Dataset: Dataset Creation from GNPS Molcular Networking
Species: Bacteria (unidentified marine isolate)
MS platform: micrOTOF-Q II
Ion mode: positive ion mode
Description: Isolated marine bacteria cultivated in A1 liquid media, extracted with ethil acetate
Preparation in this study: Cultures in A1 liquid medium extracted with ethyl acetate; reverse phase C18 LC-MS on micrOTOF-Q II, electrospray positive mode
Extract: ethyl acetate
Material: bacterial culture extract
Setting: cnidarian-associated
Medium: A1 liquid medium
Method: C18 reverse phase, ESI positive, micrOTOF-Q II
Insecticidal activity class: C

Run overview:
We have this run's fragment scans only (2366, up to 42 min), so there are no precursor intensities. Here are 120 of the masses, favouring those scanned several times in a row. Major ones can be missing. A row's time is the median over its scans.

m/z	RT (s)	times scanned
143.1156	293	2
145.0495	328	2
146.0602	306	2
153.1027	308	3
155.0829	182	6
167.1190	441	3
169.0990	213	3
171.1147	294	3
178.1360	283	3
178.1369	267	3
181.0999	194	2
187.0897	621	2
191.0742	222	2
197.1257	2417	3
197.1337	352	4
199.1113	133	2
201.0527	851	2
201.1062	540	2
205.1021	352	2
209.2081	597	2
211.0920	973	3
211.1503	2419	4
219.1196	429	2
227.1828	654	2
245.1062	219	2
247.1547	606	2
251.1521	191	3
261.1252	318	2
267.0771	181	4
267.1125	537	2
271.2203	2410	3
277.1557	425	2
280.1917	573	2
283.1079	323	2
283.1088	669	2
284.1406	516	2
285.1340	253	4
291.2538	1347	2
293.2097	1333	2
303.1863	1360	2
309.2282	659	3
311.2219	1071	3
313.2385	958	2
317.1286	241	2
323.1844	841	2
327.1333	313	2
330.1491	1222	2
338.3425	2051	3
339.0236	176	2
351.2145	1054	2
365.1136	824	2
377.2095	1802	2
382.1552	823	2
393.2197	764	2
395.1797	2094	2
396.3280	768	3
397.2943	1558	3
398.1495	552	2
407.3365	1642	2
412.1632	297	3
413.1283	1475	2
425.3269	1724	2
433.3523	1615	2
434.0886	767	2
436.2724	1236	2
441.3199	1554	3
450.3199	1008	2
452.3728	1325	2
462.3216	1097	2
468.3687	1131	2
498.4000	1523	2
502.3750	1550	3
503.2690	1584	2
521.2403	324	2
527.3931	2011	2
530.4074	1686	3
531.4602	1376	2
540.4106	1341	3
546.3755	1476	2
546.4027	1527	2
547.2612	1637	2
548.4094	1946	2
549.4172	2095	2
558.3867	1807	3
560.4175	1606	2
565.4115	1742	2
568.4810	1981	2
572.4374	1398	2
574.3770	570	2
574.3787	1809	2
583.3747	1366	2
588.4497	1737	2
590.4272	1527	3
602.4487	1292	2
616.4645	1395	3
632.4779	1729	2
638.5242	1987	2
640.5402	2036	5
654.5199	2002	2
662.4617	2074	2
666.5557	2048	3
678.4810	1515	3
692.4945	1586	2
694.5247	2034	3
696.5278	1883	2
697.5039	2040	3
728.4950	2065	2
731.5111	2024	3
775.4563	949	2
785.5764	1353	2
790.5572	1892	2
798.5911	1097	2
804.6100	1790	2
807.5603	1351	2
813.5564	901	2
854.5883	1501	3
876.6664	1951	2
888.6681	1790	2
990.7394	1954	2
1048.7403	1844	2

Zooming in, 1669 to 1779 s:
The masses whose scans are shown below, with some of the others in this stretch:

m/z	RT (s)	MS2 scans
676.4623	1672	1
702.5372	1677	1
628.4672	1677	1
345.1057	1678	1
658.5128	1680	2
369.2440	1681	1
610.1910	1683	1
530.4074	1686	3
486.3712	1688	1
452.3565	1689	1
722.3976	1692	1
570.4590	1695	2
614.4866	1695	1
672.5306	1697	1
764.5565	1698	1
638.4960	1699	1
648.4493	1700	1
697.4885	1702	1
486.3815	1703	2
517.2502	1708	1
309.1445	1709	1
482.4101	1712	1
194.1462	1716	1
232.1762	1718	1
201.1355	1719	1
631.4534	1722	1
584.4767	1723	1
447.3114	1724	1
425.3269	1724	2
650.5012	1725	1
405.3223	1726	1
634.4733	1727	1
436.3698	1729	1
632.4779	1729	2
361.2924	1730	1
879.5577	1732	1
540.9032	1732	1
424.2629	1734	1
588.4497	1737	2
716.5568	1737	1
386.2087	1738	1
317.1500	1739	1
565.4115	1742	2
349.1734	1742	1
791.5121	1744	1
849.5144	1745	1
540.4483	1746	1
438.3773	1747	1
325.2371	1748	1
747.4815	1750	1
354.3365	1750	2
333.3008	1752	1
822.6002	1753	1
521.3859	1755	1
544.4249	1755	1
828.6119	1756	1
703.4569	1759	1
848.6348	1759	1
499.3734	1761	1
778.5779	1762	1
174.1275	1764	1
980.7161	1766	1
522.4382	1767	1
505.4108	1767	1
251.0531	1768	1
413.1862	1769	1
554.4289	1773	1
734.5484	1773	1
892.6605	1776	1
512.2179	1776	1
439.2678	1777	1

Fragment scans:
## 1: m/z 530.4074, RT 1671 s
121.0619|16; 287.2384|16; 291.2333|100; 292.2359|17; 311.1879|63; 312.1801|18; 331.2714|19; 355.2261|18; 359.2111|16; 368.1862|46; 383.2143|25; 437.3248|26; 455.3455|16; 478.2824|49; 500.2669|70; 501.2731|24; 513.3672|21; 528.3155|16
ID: Ion formula probably C29H56NO7+. A better scan would help confirm this. Some main peaks are unassigned, so the spectrum may be mixed.

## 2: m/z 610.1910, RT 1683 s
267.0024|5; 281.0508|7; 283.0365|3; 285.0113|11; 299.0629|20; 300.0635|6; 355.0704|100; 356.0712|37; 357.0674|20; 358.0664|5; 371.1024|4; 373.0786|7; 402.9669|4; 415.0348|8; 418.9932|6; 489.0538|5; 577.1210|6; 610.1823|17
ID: Reads as siloxane background ion.

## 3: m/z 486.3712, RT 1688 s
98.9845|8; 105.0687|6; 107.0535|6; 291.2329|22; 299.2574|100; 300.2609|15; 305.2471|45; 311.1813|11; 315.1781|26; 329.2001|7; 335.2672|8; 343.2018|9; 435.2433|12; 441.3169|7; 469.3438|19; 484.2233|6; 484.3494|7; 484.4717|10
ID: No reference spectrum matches. No confident formula. By mass alone: 105.0687 C8H9+.

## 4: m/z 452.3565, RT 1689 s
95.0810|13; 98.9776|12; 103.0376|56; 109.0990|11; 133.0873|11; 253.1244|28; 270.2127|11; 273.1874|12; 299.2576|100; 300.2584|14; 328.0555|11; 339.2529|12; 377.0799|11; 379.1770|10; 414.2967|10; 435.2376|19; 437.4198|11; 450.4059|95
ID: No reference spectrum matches. No confident formula. By mass alone: 103.0376 C4H7O3+.

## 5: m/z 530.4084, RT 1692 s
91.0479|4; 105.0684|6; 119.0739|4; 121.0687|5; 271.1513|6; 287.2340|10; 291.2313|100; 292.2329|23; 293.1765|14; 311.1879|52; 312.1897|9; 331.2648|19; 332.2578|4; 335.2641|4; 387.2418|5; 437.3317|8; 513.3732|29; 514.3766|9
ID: Ion formula probably C29H56NO7+.
Fragment ions:
  m/z 105.0684 C8H9+
  m/z 271.1513 C14H23O5+
  m/z 287.2340 C20H31O+
  m/z 291.2313 C19H31O2+
  m/z 513.3732 C29H53O7+

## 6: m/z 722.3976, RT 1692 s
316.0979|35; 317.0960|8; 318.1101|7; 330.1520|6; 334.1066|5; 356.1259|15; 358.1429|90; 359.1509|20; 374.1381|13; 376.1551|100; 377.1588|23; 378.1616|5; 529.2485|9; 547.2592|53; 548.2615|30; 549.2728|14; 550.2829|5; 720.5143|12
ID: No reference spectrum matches. Tentative formulas, best first: C34H60NO15+ 0.23.

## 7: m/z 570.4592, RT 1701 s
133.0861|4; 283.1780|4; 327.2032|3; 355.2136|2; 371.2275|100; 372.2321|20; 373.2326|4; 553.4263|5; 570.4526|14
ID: Ion formula probably C29H64NO9+.
Possible structures for C29H60O9 [M+NH4]+ (probability):
  CCCCCCCCCCCC(C)OCCOCCOCCOCCOCCOCCOCCOCCO: 0.26
  CCCCCCCCCCC(CC)OCCOCCOCCOCCOCCOCCOCCOCCO (in silico): 0.03
  something else: 0.71
Fragment ions:
  m/z 133.0861 C6H13O3+
  m/z 371.2275 C16H35O9+
  m/z 553.4263 C29H61O9+
  m/z 570.4526 C29H64NO9+ precursor

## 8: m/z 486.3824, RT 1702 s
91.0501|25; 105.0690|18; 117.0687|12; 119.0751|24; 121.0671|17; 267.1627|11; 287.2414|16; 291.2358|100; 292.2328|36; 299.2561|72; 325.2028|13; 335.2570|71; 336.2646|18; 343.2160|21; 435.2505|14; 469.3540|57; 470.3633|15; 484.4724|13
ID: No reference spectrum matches. No confident formula. Precursor loses NH3 to 469.3540. By mass alone: 117.0687 C9H9+, 105.0690 C8H9+.

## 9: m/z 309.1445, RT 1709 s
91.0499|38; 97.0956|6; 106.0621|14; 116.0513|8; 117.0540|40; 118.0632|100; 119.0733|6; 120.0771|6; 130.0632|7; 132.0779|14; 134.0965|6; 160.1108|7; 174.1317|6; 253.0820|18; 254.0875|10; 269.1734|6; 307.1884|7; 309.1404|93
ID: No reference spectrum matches. No confident formula. Precursor loses C8H13NO5 to 106.0621. By mass alone: 160.1108 C11H14N+, 134.0965 C9H12N+, 117.0540 C5H9O3+.

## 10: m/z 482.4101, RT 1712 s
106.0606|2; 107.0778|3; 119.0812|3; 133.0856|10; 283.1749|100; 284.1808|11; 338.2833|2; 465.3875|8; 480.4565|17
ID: Ion formula probably C25H56NO7+. A better scan would help confirm this.
Possible structures for C25H52O7 [M+NH4]+ (probability):
  CCCCCCCCCCCCCOCCOCCOCCOCCOCCOCCO: 0.21
  CCCCCCCCCCCC(C)OCCOCCOCCOCCOCCOCCO (in silico): 0.03
  something else: 0.76
Fragment ions:
  m/z 283.1749 C12H27O7+

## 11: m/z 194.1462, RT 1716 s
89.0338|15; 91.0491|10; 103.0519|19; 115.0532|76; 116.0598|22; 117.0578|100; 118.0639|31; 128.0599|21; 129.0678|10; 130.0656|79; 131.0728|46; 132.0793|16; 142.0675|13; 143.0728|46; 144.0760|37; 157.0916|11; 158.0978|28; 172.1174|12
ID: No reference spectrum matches. No confident formula.

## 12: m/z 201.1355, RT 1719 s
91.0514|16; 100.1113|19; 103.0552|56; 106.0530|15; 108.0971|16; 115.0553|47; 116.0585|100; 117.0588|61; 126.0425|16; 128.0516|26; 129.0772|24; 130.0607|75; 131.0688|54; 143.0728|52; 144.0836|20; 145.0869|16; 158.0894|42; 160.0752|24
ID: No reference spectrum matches. No confident formula. By mass alone: 100.1113 C6H14N+.

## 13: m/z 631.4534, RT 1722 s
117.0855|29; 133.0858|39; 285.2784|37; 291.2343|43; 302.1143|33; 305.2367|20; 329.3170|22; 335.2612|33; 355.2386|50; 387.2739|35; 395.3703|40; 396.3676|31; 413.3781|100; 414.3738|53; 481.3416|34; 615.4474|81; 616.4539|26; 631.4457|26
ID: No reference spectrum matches. No confident formula. By mass alone: 133.0858 C6H13O3+. Possible markers: 133.0858 (polyethylene glycol unit).

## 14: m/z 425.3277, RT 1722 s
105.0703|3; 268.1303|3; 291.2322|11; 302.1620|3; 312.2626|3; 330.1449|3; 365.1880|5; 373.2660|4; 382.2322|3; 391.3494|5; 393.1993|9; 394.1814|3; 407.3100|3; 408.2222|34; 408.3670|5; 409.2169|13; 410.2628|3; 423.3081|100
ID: Ion formula probably C25H45O5+.

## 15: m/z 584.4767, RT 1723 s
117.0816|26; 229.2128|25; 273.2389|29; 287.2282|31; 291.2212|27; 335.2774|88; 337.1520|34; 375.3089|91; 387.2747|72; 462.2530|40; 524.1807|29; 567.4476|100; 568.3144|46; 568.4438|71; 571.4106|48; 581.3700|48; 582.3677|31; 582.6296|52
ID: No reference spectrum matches. No confident formula. Precursor loses NH3 to 567.4476.

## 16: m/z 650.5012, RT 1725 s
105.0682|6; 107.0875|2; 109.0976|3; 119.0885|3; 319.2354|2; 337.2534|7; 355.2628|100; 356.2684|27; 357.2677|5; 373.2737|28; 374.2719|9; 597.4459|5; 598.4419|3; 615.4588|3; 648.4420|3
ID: Ion formula probably C38H68NO7+.
Fragment ions:
  m/z 355.2628 C24H35O2+
  m/z 373.2737 C24H37O3+
  m/z 597.4459 C38H61O5+

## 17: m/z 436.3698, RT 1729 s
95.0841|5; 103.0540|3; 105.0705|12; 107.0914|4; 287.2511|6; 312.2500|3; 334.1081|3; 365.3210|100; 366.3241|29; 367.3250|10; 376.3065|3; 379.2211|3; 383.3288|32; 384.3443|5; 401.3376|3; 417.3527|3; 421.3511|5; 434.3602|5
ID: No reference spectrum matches. Tentative formulas, best first: C29H46N3+ 0.16.

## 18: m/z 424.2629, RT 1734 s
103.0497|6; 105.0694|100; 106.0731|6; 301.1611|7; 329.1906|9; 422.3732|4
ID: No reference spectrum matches. No confident formula. By mass alone: 105.0694 C8H9+, 103.0497 C3H7N2O2+.

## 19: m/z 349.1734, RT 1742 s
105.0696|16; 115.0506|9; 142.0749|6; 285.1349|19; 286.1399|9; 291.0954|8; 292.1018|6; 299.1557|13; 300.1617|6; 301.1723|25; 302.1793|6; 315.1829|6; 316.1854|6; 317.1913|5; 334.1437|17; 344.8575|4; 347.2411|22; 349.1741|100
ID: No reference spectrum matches. No confident formula. Precursor loses H2S to 315.1829. By mass alone: 105.0696 C8H9+.

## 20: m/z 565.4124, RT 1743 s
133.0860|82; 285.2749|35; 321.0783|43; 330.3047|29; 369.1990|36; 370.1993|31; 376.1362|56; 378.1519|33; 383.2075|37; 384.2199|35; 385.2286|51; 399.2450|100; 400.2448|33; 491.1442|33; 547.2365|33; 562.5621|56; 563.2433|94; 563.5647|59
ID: Ion formula probably C33H57O7+.

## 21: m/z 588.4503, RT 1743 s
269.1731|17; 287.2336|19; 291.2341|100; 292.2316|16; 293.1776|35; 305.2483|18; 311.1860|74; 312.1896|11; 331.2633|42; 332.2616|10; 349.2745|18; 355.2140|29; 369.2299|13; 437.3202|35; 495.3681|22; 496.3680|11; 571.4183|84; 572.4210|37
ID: Ion formula probably C32H62NO8+.

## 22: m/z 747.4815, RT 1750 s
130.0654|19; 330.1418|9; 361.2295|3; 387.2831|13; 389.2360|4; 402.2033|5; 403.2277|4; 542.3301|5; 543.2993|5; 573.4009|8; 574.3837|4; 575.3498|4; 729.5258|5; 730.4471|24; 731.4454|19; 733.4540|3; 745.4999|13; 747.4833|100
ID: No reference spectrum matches. No confident formula. Precursor loses NH3 to 730.4471. By mass alone: 130.0654 C9H8N+. Possible markers: 130.0654 (indole methylene).

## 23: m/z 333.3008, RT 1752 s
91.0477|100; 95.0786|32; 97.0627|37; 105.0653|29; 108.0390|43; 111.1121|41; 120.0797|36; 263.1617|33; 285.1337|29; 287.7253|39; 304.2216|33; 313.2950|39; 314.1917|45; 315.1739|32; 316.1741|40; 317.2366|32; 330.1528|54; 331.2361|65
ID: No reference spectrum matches. No confident formula. By mass alone: 120.0797 C8H10N+, 105.0653 C3H9N2O2+. Possible markers: 120.0797 (phenylalanine immonium).

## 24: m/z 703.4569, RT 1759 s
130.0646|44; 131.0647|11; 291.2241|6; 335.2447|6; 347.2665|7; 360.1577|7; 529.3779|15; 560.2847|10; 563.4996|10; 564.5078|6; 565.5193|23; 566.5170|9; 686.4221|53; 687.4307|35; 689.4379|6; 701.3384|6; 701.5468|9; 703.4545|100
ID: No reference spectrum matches. No confident formula. Precursor loses NH3 to 686.4221. By mass alone: 130.0646 C9H8N+. Possible markers: 130.0646 (indole methylene).

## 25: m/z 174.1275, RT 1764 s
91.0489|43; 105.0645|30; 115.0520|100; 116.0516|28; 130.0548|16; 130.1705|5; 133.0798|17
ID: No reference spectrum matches. No confident formula. Precursor loses C3H9N to 115.0520.

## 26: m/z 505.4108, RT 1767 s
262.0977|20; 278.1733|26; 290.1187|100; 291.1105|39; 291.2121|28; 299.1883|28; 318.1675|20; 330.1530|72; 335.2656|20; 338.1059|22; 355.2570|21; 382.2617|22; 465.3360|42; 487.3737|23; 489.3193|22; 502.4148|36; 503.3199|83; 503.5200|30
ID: Ion formula probably C28H57O7+. Another ion of the same compound would help confirm this.

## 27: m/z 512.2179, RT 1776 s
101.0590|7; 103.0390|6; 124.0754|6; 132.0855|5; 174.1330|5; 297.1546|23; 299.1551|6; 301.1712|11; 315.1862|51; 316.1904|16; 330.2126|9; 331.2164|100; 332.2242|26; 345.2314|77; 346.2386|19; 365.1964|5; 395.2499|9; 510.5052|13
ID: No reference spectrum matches. No confident formula. By mass alone: 174.1330 C6H16N5O+, 124.0754 C7H10NO+, 103.0390 C4H7O3+.

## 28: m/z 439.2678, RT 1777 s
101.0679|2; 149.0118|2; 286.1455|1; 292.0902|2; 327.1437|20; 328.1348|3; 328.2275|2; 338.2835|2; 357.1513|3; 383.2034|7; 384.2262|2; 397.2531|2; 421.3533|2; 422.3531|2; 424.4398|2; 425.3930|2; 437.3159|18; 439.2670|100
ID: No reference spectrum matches. No confident formula. Precursor loses C4H8 to 383.2034.

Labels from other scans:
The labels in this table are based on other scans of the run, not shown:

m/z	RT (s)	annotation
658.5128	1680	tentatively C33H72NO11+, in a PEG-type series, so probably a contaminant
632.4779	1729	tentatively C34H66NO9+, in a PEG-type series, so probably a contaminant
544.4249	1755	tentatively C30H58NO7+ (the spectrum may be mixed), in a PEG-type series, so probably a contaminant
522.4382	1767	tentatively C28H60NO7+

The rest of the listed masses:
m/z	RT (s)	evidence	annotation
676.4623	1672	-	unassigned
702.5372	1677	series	likely a PEG-type polymer or detergent, in a series 44.026 Da apart in neutral mass
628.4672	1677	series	likely a PEG-type polymer or detergent, in a series 44.026 Da apart in neutral mass
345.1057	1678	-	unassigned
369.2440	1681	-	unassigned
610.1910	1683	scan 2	probably a siloxane background ion
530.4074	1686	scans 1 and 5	tentatively C29H56NO7+ (the spectrum may be mixed)
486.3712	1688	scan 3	unassigned
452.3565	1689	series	likely a PEG-type polymer or detergent, in a series 44.026 Da apart in neutral mass
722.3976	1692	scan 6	unassigned
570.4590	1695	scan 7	tentatively C29H64NO9+, in a PEG-type series, so probably a contaminant
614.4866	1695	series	likely a PEG-type polymer or detergent, in a series 44.026 Da apart in neutral mass
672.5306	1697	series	likely a PEG-type polymer or detergent, in a series 44.026 Da apart in neutral mass
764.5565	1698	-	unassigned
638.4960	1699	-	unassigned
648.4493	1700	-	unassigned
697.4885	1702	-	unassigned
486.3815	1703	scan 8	unassigned
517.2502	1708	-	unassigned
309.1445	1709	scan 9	unassigned
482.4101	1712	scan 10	tentatively C25H56NO7+, in a PEG-type series, so probably a contaminant
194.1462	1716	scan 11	unassigned
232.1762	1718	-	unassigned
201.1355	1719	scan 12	unassigned
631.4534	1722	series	likely a PEG-type polymer or detergent, in a series 44.026 Da apart in neutral mass
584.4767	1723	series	likely a PEG-type polymer or detergent, in a series 44.026 Da apart in neutral mass
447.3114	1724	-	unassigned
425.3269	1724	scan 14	tentatively C25H45O5+
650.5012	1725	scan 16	tentatively C38H68NO7+
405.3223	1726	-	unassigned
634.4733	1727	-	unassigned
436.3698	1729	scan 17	unassigned
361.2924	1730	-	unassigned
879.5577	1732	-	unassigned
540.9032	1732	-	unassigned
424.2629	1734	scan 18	unassigned
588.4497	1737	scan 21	tentatively C32H62NO8+, in a PEG-type series, so probably a contaminant
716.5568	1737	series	likely a PEG-type polymer or detergent, in a series 44.026 Da apart in neutral mass
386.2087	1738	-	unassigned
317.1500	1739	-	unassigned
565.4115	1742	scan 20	tentatively C33H57O7+, in a PEG-type series, so probably a contaminant
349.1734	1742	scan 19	unassigned
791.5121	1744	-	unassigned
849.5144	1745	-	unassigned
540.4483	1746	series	likely a PEG-type polymer or detergent, in a series 44.026 Da apart in neutral mass
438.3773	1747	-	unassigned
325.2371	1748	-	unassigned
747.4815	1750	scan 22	unassigned
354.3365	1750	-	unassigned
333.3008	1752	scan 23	unassigned
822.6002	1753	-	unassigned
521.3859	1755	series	likely a PEG-type polymer or detergent, in a series 44.026 Da apart in neutral mass
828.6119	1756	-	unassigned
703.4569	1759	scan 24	unassigned
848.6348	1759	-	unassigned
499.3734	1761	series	likely a PEG-type polymer or detergent, in a series 44.026 Da apart in neutral mass
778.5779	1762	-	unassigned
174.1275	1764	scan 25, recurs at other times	unassigned (perhaps background, or a peak's tail)
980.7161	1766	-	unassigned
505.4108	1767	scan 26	tentatively C28H57O7+
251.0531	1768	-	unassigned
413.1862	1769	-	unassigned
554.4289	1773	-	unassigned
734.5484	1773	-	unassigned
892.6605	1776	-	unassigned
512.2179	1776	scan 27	unassigned
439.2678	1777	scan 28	unassigned